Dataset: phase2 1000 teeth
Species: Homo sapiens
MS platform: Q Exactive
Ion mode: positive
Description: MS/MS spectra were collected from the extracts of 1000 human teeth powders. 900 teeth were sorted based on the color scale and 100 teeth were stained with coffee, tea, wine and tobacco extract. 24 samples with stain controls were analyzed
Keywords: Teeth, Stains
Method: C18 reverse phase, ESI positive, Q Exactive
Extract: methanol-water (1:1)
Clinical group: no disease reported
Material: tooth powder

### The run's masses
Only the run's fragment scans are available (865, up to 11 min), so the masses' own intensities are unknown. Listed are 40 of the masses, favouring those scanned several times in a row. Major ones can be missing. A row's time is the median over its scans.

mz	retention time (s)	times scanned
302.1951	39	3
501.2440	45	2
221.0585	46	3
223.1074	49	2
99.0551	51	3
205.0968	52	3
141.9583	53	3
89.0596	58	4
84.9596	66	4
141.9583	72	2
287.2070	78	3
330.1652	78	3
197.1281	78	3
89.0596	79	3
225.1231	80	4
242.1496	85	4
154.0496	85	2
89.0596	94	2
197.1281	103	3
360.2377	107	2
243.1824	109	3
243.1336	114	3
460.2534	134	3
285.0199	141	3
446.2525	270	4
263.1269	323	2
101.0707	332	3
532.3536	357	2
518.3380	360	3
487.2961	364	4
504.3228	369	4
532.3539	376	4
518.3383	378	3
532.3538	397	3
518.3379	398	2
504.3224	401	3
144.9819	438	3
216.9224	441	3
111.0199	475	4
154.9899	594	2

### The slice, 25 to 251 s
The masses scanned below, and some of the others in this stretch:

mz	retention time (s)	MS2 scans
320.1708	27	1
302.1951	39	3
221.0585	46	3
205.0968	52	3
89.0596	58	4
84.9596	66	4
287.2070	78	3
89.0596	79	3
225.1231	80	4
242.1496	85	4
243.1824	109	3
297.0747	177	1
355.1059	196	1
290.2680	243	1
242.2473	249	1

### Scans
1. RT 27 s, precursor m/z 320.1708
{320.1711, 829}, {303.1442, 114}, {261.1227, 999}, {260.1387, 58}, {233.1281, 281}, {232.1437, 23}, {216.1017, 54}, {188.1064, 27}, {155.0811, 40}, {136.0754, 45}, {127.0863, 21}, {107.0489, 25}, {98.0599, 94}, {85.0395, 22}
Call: Ion C15H22N5O3+, likely [M+H]+ of C15H21N5O3; structure open. (p = 0.97).
Chance of each structure for C15H21N5O3 [M+H]+: N=C(N)NCCCC1NC(=O)C(Cc2ccc(O)cc2)NC1=O: 0.50 | other: 0.50
Annotated peaks: m/z 320.1711 precursor | m/z 303.1442 C15H19N4O3+ (loss of NH3) | m/z 261.1227 C14H17N2O3+ (loss of CH5N3) | m/z 260.1387 C14H18N3O2+ (loss of CH4N2O) | m/z 233.1281 C13H17N2O2+ (loss of C2H5N3O) | m/z 216.1017 C13H14NO2+ (loss of C2H8N4O) | m/z 136.0754 C8H10NO+ (loss of C7H12N4O2) | m/z 98.0599 C5H8NO+

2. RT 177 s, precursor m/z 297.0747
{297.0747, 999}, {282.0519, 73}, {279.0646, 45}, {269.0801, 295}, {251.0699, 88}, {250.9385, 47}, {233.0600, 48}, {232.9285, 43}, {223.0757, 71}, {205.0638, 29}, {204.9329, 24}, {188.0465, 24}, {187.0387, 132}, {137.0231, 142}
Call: Best ion formula, uncertain: C17H13O5+. (p = 0.51).
Annotated peaks: m/z 297.0747 precursor | m/z 282.0519 C16H10O5+• | m/z 279.0646 C17H11O4+ (loss of H2O) | m/z 269.0801 C16H13O4+ (loss of CO) | m/z 251.0699 C16H11O3+ (loss of CH2O2) | m/z 233.0600 C16H9O2+ (loss of CH2O2 + H2O) | m/z 223.0757 C15H11O2+ (loss of C2H2O3) | m/z 205.0638 C15H9O+ (loss of C2H4O4) | m/z 187.0387 C11H7O3+ (loss of C6H6O2) | m/z 137.0231 C7H5O3+ (loss of C10H8O2)

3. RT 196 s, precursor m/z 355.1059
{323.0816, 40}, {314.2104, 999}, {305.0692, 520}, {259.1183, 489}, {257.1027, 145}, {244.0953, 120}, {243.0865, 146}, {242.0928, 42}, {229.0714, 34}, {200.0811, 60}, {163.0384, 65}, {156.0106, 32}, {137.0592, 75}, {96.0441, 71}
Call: Ion C14H19N4O5S+, likely [M+H]+ of C14H18N4O5S; structure open. A better scan would help confirm this. (p = 0.88).
Annotated peaks: m/z 323.0816 C13H15N4O4S+ (loss of CH4O) | m/z 305.0692 C13H13N4O3S+ | m/z 259.1183 C13H15N4O2+ (loss of CH4O3S) | m/z 257.1027 C13H13N4O2+ | m/z 244.0953 C12H12N4O2+• | m/z 243.0865 C12H11N4O2+ | m/z 242.0928 C13H12N3O2+ | m/z 200.0811 C11H10N3O+ (loss of C3H9NO4S) | m/z 163.0384 C9H7O3+ (loss of C5H12N4O2S) | m/z 137.0592 C8H9O2+ | m/z 96.0441 C5H6NO+

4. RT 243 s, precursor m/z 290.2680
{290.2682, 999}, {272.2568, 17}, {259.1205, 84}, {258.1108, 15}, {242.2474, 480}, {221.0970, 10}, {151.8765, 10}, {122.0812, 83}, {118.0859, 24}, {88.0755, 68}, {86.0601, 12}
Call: Ion C16H36NO3+, likely [M+H]+ of C16H35NO3; structure open. (p = 0.78). Likely class: Organonitrogen compounds.
Chance of each structure for C16H35NO3 [M+H]+: N,N-bis(2-hydroxyethyl)dodecan-1-amine oxide, CCCCCCCCCCCC[N+]([O-])(CCO)CCO: 0.46 | other: 0.54
Annotated peaks: m/z 290.2682 precursor | m/z 242.2474 C15H32NO+ (loss of CH4O2) | m/z 122.0812 C4H12NO3+ (loss of C12H24) | m/z 118.0859 C5H12NO2+ (loss of C11H24O) | m/z 88.0755 C4H10NO+

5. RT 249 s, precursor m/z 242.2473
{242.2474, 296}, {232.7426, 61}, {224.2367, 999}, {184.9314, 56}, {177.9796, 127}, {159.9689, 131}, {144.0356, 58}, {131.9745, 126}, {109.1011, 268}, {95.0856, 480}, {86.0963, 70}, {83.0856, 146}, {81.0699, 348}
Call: Ion C15H32NO+, likely [M+H]+ of C15H31NO; structure open. (p = 0.94).
Chance of each structure for C15H31NO [M+H]+: CCCCCCCCCCC=CCC(O)CN (in silico): 0.13 | other: 0.87
Annotated peaks: m/z 242.2474 precursor | m/z 224.2367 C15H30N+ (loss of H2O) | m/z 109.1011 C8H13+ | m/z 95.0856 C7H11+ | m/z 86.0963 C5H12N+ (loss of C10H20O) | m/z 83.0856 C6H11+ (loss of C9H21NO) | m/z 81.0699 C6H9+

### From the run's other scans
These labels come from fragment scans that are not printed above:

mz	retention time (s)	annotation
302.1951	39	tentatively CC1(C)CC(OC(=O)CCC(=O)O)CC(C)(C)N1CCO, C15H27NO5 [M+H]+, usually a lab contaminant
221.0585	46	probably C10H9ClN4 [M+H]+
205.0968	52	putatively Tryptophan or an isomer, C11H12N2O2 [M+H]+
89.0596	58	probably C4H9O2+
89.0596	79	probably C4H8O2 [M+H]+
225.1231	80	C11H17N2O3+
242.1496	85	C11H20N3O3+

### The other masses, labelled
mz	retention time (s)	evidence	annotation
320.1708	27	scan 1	probably C15H21N5O3 [M+H]+
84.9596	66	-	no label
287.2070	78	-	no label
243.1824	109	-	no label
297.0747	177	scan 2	tentatively C17H13O5+
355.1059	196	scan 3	probably C14H18N4O5S [M+H]+
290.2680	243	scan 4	probably C16H35NO3 [M+H]+
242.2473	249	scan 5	probably C15H31NO [M+H]+